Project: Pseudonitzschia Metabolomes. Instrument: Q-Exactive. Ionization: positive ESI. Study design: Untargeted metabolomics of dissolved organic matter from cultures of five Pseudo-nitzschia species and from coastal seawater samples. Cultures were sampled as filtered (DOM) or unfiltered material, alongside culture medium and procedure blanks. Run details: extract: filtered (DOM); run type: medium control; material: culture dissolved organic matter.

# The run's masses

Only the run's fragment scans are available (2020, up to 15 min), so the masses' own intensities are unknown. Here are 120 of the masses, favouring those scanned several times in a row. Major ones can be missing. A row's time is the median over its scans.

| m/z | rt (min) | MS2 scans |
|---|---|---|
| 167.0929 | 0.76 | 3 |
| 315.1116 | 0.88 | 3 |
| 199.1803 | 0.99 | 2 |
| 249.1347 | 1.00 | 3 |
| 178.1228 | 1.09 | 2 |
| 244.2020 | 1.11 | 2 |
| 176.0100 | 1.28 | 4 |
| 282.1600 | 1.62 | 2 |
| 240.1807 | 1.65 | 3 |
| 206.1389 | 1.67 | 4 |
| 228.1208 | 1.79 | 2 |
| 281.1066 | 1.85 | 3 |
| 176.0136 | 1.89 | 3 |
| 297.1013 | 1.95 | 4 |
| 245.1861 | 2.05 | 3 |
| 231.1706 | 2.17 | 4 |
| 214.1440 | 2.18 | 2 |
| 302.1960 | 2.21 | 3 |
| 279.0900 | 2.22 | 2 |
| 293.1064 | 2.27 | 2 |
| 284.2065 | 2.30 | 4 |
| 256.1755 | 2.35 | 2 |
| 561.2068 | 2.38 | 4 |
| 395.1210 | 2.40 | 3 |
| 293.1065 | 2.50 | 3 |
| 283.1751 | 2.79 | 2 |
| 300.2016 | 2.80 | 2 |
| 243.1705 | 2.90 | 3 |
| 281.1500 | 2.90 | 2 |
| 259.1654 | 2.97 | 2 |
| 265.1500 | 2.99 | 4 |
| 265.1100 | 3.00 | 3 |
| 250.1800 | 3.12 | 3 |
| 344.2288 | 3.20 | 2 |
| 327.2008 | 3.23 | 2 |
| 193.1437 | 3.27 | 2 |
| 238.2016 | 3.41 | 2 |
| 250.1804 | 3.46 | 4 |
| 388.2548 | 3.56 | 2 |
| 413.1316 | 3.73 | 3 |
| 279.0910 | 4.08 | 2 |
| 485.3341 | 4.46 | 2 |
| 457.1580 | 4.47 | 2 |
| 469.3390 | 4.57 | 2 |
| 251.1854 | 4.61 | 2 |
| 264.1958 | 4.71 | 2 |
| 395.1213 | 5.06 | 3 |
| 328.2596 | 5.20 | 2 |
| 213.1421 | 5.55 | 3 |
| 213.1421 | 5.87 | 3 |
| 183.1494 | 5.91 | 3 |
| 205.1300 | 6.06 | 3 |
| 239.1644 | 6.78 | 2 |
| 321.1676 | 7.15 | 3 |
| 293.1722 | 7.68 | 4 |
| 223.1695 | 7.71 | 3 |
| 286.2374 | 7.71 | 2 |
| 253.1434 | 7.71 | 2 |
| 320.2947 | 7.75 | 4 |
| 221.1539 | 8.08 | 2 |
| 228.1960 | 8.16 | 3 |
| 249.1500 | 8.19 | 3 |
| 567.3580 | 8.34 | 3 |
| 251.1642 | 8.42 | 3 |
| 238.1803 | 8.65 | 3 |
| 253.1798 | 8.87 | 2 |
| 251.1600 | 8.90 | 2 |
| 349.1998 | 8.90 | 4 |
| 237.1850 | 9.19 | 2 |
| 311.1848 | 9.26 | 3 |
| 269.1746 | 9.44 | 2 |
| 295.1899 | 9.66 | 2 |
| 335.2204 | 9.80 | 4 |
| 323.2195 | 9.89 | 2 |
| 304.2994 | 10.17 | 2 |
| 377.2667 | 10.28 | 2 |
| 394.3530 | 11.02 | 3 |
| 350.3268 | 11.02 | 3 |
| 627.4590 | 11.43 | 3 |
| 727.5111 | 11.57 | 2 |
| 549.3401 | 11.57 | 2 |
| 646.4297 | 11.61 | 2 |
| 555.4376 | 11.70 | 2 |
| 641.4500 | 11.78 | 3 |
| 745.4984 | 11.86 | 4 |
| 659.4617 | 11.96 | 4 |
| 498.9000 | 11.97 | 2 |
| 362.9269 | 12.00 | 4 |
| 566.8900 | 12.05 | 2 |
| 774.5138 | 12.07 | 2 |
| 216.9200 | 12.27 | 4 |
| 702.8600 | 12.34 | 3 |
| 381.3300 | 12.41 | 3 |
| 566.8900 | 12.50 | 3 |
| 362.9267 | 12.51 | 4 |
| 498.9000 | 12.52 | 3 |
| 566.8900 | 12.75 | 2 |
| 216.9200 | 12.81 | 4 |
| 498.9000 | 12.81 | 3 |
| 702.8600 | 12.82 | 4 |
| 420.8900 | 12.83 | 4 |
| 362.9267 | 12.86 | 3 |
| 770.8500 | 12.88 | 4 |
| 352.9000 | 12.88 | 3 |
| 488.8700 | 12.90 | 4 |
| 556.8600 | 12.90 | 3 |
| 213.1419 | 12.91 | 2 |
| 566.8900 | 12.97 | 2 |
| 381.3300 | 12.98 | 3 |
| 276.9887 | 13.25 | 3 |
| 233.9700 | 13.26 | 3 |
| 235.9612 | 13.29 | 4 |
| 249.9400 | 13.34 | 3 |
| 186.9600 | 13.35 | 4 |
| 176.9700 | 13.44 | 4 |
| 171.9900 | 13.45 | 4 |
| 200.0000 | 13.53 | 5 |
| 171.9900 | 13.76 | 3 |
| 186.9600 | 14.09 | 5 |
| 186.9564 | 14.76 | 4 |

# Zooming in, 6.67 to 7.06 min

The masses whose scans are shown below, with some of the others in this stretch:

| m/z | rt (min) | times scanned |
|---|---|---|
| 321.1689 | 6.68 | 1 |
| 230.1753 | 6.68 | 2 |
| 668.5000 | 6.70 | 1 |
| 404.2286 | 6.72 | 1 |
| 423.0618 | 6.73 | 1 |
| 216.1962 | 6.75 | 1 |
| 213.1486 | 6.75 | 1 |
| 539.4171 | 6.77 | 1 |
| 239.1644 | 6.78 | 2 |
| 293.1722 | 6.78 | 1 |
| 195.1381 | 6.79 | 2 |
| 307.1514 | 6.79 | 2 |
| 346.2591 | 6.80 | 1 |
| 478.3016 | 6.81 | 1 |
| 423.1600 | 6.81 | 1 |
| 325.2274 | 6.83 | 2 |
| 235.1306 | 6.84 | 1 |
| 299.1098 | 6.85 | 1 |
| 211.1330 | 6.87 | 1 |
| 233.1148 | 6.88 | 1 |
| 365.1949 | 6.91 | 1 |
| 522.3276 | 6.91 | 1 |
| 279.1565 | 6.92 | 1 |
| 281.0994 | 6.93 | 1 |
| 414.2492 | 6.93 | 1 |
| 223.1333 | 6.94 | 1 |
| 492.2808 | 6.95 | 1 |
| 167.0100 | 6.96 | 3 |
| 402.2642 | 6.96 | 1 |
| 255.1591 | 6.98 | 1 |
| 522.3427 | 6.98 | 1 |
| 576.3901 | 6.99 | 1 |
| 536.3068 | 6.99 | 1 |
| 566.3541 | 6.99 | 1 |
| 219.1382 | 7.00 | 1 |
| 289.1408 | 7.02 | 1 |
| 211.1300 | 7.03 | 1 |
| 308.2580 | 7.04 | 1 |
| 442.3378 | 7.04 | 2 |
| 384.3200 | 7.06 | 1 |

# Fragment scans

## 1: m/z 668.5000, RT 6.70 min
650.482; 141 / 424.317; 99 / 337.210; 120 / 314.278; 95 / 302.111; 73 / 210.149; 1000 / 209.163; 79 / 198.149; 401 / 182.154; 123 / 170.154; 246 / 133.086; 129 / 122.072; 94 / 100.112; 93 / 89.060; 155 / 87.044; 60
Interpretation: Low-mass fragments fit 170.154 C10H20NO+, 133.086 C6H13O3+, 122.072 C6H8N3+, 100.112 C6H14N+, 89.060 C4H9O2+. Often a marker: 89.060 (polyethylene glycol unit); isomers are possible. No confident formula. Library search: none.

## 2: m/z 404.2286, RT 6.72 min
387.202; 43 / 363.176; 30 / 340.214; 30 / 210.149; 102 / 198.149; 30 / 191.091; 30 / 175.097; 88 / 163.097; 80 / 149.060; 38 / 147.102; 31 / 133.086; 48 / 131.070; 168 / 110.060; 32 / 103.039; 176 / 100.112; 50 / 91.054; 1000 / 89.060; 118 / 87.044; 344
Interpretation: Best ion formula, uncertain: C19H34NO8+. Confidence 0.79.

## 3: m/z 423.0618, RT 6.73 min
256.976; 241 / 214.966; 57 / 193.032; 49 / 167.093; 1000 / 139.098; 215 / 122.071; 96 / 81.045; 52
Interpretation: Low-mass fragments fit 167.093 C7H11N4O+, 139.098 C6H11N4+, 122.071 C6H8N3+, 81.045 C4H5N2+. No confident formula. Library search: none.

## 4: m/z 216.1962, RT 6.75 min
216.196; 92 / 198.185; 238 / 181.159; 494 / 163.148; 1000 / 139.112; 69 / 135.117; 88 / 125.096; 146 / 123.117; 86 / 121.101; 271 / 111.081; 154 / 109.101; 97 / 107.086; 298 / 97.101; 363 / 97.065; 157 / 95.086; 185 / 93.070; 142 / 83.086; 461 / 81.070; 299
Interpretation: Peaks explained: 181.159 C12H21O+, 163.148 C12H19+, 97.101 C7H13+, 83.086 C6H11+. Composition C12H26NO2+; not identified further. Confidence 1.00.

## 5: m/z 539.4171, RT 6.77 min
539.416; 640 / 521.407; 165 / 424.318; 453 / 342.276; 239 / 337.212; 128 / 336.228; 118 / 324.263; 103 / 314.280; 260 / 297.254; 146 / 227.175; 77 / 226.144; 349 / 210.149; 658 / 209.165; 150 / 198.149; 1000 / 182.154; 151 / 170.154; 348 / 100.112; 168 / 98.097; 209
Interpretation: Assigned product ions: 210.149 C12H20NO2+, 198.149 C11H20NO2+. Likely formula C29H54N4O5 ([M+H]+, ion C29H55N4O5+). Confidence 0.98.

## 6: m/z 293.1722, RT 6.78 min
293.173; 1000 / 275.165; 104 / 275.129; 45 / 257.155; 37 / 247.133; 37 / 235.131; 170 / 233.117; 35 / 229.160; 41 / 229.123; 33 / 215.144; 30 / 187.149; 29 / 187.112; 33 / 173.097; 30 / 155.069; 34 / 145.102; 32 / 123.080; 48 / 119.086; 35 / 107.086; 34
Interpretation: Fragment formulas: 235.131 C12H20NaO3+, 123.080 C8H11O+. Best ion formula, uncertain: C15H26NaO4+. Confidence 0.60.

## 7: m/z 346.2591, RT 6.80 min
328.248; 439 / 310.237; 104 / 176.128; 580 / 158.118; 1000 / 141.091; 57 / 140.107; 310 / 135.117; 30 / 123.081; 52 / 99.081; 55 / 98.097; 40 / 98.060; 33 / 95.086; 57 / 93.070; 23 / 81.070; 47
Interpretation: Likely formula C18H35NO5 ([M+H]+, ion C18H36NO5+). Confidence 0.99.

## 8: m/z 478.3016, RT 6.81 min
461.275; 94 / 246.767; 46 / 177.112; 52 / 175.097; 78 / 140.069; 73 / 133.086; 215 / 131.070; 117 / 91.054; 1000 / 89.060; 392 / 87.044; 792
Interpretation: Fragments: 91.054 C7H7+, 87.044 C4H7O2+. [M+NH4]+ of C23H40O9; best candidate, uncertain: OCCOCCOCCOCCOCCOCCOCCOCCOCc1ccccc1. Confidence 0.63.
Structure candidates for C23H40O9 [M+NH4]+, most likely first: OCCOCCOCCOCCOCCOCCOCCOCCOCc1ccccc1, p=0.63; OCCOCCOCCOCCOCCOCCOCCOCC(O)Cc1ccccc1, p=0.03; other, p=0.34

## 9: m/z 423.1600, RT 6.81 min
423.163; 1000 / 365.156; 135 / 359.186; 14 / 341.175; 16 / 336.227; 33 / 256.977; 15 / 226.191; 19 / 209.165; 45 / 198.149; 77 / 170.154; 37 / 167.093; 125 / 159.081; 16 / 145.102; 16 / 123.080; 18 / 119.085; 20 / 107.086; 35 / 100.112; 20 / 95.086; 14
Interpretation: Low-mass fragments fit 170.154 C10H20NO+, 167.093 C7H11N4O+, 119.085 C9H11+, 107.086 C8H11+, 100.112 C6H14N+. Formula candidates: C21H23N6O2S+, score 0.10; C19H25FN4O4P+, score 0.08. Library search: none.

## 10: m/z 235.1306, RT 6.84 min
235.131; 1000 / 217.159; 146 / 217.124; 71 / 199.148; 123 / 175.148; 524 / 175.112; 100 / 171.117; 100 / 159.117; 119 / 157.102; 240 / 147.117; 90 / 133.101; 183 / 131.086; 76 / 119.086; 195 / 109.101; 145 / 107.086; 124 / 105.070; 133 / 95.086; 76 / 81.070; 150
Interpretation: Fragments: 157.102 C12H13+, 133.101 C10H13+, 119.086 C9H11+. Best ion formula, uncertain: C12H20NaO3+. Confidence 0.78.

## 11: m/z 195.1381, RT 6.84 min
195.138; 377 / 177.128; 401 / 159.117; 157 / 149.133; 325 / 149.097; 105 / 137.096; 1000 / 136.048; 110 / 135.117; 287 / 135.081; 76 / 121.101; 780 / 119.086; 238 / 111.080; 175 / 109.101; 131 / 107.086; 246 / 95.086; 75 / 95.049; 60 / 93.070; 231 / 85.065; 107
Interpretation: Fragments: 177.128 C12H17O+, 149.133 C11H17+, 137.096 C9H13O+, 135.117 C10H15+, 121.101 C9H13+, 107.086 C8H11+. Composition C12H19O2+; not identified further. Confidence 1.00.
Structure candidates for C12H18O2 [M+H]+, most likely first: 3,4,4-trimethyl-5-(2-oxopropyl)cyclohex-2-en-1-one, CC(=O)CC1CC(=O)C=C(C)C1(C)C, p=0.11; 7,7-dimethyl-1-(2-oxopropyl)bicyclo[2.2.1]heptan-2-one, CC(=O)CC12CCC(CC1=O)C2(C)C, p=0.07; other, p=0.82

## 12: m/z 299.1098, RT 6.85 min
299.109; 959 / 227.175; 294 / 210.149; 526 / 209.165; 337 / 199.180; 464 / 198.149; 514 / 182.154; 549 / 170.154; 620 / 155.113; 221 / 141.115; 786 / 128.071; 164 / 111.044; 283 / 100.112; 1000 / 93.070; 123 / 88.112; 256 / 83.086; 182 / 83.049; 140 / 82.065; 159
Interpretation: Best ion formula, uncertain: C12H20NaO7+. This ion alone may not settle the call. Some main peaks are unassigned, so the spectrum may be mixed.

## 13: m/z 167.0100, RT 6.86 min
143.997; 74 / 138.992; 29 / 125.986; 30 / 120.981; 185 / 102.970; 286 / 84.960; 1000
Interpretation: Probably not a sample metabolite as such: calcium adduct ion, CaC3H8N2O2Na+. Confidence 0.86.

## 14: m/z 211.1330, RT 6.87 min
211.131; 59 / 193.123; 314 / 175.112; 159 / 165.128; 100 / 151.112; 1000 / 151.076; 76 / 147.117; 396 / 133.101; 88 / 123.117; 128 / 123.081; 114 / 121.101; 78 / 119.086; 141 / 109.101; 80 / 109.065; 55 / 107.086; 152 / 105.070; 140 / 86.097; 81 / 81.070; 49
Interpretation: Fragments: 193.123 C12H17O2+, 175.112 C12H15O+, 151.112 C10H15O+, 147.117 C11H15+. Likely formula C12H18O3 ([M+H]+, ion C12H19O3+). Confidence 0.86.

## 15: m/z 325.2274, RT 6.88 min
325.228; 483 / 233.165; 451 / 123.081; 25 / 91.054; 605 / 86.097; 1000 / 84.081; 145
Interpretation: Losses: C7H8 (toluene) to 233.165. Diagnostic: 91.054 benzyl/tropylium. Level 2: Denatonium | C21H29N2O | [M]+ | CC[N+](CC)(CC(=O)Nc1c(C)cccc1C)Cc1ccccc1

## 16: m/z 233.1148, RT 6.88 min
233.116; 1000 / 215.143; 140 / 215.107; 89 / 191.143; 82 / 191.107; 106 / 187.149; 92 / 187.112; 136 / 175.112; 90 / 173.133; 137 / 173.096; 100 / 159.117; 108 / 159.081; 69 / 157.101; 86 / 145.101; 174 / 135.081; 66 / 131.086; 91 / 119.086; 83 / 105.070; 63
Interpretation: Comes out with scan 14, and together they fit one molecule, C12H18O3, as [M+H]+ there and [M+Na]+ here. Going by this scan only: Low-mass fragments fit 135.081 C9H11O+, 119.086 C9H11+, 105.070 C8H9+. No confident formula. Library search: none.

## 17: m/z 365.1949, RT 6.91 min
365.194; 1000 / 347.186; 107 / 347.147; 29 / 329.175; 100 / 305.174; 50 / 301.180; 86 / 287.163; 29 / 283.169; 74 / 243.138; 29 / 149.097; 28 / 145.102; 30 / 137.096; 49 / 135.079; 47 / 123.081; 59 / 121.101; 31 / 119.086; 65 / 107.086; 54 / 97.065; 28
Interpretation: Mass differences fit H2O to 347.186, 2 H2O to 329.175, C2H4O2 to 305.174. Formula candidates: C20H29O6+, score 0.83. Top candidate: [M+H]+ of C20H28O6. Assuming C20H29O6+: fragment formulas: 347.186 C20H27O5+, 329.175 C20H25O4+, 301.180 C19H25O3+, 283.169 C19H23O2+. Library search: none. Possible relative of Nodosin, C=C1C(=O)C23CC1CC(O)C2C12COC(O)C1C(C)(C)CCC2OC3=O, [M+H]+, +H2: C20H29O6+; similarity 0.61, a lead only.

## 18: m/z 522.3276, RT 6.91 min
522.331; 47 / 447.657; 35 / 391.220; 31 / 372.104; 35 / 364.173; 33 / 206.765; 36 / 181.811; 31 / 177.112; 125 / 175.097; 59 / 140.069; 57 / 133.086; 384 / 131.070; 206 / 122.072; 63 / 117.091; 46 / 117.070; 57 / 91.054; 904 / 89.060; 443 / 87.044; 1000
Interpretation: Peaks explained: 133.086 C6H13O3+, 91.054 C7H7+, 89.060 C4H9O2+, 87.044 C4H7O2+. Likely OCCOCCOCCOCCOCCOCCOCCOCCOCCOCc1ccccc1 (C25H44O10, [M+NH4]+). Confidence 0.73.
Structure candidates for C25H44O10 [M+NH4]+, most likely first: OCCOCCOCCOCCOCCOCCOCCOCCOCCOCc1ccccc1, p=0.73; other, p=0.27

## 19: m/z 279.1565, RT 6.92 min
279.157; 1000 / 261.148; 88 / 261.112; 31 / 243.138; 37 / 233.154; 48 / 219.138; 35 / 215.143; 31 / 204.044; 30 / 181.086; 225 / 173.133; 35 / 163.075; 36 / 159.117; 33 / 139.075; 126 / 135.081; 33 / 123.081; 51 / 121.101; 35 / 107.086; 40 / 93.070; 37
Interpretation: Low-mass fragments fit 123.081 C8H11O+, 121.101 C9H13+, 107.086 C8H11+, 93.070 C7H9+. No confident formula. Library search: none.

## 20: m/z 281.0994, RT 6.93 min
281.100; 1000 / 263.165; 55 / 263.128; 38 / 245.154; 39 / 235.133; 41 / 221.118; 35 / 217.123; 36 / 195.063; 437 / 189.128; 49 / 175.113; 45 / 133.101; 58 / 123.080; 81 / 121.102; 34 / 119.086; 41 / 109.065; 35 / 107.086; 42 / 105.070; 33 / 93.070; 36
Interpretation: Assigned ions: 195.063 C8H12NaO4+, 133.101 C10H13+, 123.080 C8H11O+. Best ion formula, uncertain: C12H18NaO6+. Confidence 0.74.

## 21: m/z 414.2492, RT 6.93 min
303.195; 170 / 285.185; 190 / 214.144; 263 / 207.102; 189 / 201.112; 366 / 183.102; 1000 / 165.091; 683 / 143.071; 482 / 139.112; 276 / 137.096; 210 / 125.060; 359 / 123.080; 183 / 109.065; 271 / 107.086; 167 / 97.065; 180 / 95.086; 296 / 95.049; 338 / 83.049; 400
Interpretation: Assigned product ions: 201.112 C10H17O4+, 183.102 C10H15O3+, 165.091 C10H13O2+, 143.071 C7H11O3+, 125.060 C7H9O2+, 83.049 C5H7O+. Likely formula C21H35NO7 ([M+H]+, ion C21H36NO7+). Confidence 0.90.

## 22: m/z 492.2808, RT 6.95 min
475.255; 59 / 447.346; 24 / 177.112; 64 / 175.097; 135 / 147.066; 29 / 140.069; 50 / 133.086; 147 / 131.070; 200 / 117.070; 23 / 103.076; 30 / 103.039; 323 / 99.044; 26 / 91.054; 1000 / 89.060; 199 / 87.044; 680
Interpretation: Assigned product ions: 103.039 C4H7O3+, 91.054 C7H7+, 87.044 C4H7O2+. Likely formula C23H38O10 ([M+NH4]+, ion C23H42NO10+). Confidence 0.95. Class: Benzene and substituted derivatives.
Structure candidates for C23H38O10 [M+NH4]+, most likely first: O=C(O)COCCOCCOCCOCCOCCOCCOCCOCc1ccccc1, p=0.18; O=C(COCCOCCOCCOCCOCCOCCOCCO)OCc1ccccc1 (in silico), p=0.15; other, p=0.67

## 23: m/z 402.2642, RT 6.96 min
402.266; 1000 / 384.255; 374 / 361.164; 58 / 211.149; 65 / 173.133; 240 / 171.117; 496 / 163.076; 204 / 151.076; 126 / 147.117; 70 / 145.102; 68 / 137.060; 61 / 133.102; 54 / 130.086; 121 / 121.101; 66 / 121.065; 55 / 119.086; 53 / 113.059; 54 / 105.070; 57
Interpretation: Assigned ions: 384.255 C24H34NO3+, 173.133 C13H17+, 171.117 C13H15+, 163.076 C10H11O2+. Composition C24H36NO4+; not identified further. Confidence 0.99.
Structure candidates for C24H35NO4 [M+H]+, most likely first: Aspochalasin D, CC1=CC2C=C(C)C(C)C3C(CC(C)C)N=C(O)C23C(=O)C=CC(O)C(O)CC1, p=0.22; CCC=CC(=O)NC1CC(C)C(CC=C(C)C=CC2CC(C)=CC(=O)O2)OC1C, p=0.04; other, p=0.74

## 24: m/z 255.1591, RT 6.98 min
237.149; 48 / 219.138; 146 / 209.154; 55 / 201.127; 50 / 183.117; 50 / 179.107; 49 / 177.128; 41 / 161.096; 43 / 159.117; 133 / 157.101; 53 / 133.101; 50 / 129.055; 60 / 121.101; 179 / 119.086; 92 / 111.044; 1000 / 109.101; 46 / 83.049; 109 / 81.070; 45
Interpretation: Likely formula C14H22O4 ([M+H]+, ion C14H23O4+). Confidence 0.98.

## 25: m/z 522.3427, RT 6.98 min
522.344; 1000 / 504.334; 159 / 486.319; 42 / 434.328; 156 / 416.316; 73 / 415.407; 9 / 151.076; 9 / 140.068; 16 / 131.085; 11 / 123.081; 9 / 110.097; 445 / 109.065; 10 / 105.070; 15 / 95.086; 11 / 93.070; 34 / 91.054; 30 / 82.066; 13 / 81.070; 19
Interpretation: Peaks explained: 504.334 C29H46NO6+, 434.328 C26H44NO4+, 416.316 C26H42NO3+, 110.097 C7H12N+, 93.070 C7H9+, 91.054 C7H7+. Composition C29H48NO7+; not identified further. Confidence 0.99.

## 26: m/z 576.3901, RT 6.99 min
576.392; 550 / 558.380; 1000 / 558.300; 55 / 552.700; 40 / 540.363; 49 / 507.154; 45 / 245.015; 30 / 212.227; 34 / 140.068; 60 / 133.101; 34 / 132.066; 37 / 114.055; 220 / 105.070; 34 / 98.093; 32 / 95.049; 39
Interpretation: Fragment formulas: 558.380 C33H52NO6+, 114.055 C5H8NO2+. Composition C33H54NO7+; not identified further. Confidence 0.95. Class: Steroids and steroid derivatives.

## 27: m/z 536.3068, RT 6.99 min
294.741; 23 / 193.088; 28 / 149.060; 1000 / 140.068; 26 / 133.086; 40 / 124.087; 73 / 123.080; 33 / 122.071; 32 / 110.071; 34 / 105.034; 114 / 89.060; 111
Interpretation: Fragments: 149.060 C9H9O2+, 105.034 C7H5O+, 89.060 C4H9O2+. [M+NH4]+ of C25H42O11; best candidate, uncertain: O=C(OCCOCCOCCOCCOCCOCCOCCOCCOCCO)c1ccccc1. Confidence 0.67.
Structure candidates for C25H42O11 [M+NH4]+, most likely first: O=C(OCCOCCOCCOCCOCCOCCOCCOCCOCCO)c1ccccc1, p=0.67; other, p=0.33

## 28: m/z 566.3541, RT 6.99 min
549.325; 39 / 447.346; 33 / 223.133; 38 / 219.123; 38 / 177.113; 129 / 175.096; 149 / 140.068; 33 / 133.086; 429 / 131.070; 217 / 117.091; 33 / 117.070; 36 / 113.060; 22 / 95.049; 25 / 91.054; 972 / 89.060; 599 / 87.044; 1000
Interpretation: Fragment formulas: 175.096 C8H15O4+, 133.086 C6H13O3+, 131.070 C6H11O3+, 91.054 C7H7+, 89.060 C4H9O2+, 87.044 C4H7O2+. Likely OCCOCCOCCOCCOCCOCCOCCOCCOCCOCCOCc1ccccc1 (C27H48O11, [M+NH4]+). Confidence 0.74.
Structure candidates for C27H48O11 [M+NH4]+, most likely first: OCCOCCOCCOCCOCCOCCOCCOCCOCCOCCOCc1ccccc1, p=0.74; other, p=0.26

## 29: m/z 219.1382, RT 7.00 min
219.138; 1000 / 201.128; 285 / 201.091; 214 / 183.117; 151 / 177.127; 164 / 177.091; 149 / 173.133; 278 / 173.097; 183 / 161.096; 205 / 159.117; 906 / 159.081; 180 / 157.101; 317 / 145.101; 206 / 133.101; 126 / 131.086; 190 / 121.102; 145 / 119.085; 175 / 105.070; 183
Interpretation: Elutes with scan 24, and together they fit one molecule, C14H22O4, as [M+H]+ there and [M+H-2H2O]+ here. The ion is then C14H19O2+.

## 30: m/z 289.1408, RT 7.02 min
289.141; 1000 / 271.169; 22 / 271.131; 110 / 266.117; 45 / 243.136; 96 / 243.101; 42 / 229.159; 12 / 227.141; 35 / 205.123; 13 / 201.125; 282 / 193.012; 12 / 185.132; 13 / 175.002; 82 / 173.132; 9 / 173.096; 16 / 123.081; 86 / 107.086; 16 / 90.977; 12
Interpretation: Assigned product ions: 271.131 C15H20NaO3+, 243.136 C14H20NaO2+, 201.125 C12H18NaO+, 123.081 C8H11O+. Likely formula C15H22O4 ([M+Na]+, ion C15H22NaO4+). Confidence 0.91.

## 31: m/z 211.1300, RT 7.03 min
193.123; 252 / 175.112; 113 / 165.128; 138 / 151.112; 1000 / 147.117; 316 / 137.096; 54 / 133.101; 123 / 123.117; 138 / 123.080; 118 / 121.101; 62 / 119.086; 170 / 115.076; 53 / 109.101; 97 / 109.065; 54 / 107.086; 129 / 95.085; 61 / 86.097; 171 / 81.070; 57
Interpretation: Low-mass fragments fit 137.096 C9H13O+, 115.076 C6H11O2+. No confident formula. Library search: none.

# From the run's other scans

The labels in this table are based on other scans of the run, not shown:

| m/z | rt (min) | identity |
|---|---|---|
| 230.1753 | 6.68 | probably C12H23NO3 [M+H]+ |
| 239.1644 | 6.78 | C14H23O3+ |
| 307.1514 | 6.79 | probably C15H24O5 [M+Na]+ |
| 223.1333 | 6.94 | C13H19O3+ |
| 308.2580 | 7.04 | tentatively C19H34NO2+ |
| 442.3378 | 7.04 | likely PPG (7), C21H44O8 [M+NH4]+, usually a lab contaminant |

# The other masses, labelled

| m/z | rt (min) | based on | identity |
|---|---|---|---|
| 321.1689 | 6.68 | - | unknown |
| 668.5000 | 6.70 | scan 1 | unknown |
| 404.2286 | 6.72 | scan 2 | tentatively C19H34NO8+ |
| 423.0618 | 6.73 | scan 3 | unknown |
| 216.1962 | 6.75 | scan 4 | C12H26NO2+ |
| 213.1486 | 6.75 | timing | probably [M+H-NH3]+ of the molecule that gives 230.1753 (C12H23NO3) |
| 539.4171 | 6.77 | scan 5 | probably C29H54N4O5 [M+H]+ |
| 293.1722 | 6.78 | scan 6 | tentatively C15H26NaO4+ |
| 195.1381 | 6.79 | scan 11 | C12H19O2+ |
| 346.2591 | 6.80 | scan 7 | probably C18H35NO5 [M+H]+ |
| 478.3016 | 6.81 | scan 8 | tentatively OCCOCCOCCOCCOCCOCCOCCOCCOCc1ccccc1, C23H40O9 [M+NH4]+, usually a lab contaminant |
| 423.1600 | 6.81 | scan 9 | unknown |
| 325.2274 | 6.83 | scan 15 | putatively Denatonium, C21H29N2O [M]+, usually a lab contaminant |
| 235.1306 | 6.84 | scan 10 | tentatively C12H20NaO3+ |
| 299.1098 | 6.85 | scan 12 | tentatively C12H20NaO7+ (the spectrum may be mixed) |
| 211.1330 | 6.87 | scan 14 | probably C12H18O3 [M+H]+ |
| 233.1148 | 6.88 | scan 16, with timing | probably [M+Na]+ of the molecule that gives 211.1330 (C12H18O3) |
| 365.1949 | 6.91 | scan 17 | unknown |
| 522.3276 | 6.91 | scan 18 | likely OCCOCCOCCOCCOCCOCCOCCOCCOCCOCc1ccccc1, C25H44O10 [M+NH4]+, usually a lab contaminant |
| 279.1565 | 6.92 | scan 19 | unknown |
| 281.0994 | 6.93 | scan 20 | tentatively C12H18NaO6+ |
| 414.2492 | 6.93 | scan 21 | probably C21H35NO7 [M+H]+ |
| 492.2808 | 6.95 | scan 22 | probably C23H38O10 [M+NH4]+ |
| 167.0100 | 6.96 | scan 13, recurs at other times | probably a calcium adduct ion (perhaps background, or a peak's tail) |
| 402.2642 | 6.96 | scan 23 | C24H36NO4+ |
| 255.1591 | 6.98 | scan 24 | probably C14H22O4 [M+H]+ |
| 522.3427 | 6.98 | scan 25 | C29H48NO7+ |
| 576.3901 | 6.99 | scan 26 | C33H54NO7+ |
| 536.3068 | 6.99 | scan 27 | tentatively O=C(OCCOCCOCCOCCOCCOCCOCCOCCOCCO)c1ccccc1, C25H42O11 [M+NH4]+, usually a lab contaminant |
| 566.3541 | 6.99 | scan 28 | likely OCCOCCOCCOCCOCCOCCOCCOCCOCCOCCOCc1ccccc1, C27H48O11 [M+NH4]+, usually a lab contaminant |
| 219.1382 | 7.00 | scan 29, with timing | probably [M+H-2H2O]+ of the molecule that gives 255.1591 (C14H22O4) |
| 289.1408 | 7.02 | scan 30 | probably C15H22O4 [M+Na]+ |
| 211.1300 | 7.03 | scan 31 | unknown |
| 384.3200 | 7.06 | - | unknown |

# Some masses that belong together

- At 6.68 min, 2 masses probably come from one molecule, C12H23NO3: 230.1753 [M+H]+ and 213.1486 [M+H-NH3]+.
- At 6.87 min, 2 masses probably come from one molecule, C12H18O3: 211.1330 [M+H]+ and 233.1148 [M+Na]+.
- At 6.98 min, 2 masses probably come from one molecule, C14H22O4: 255.1591 [M+H]+ and 219.1382 [M+H-2H2O]+.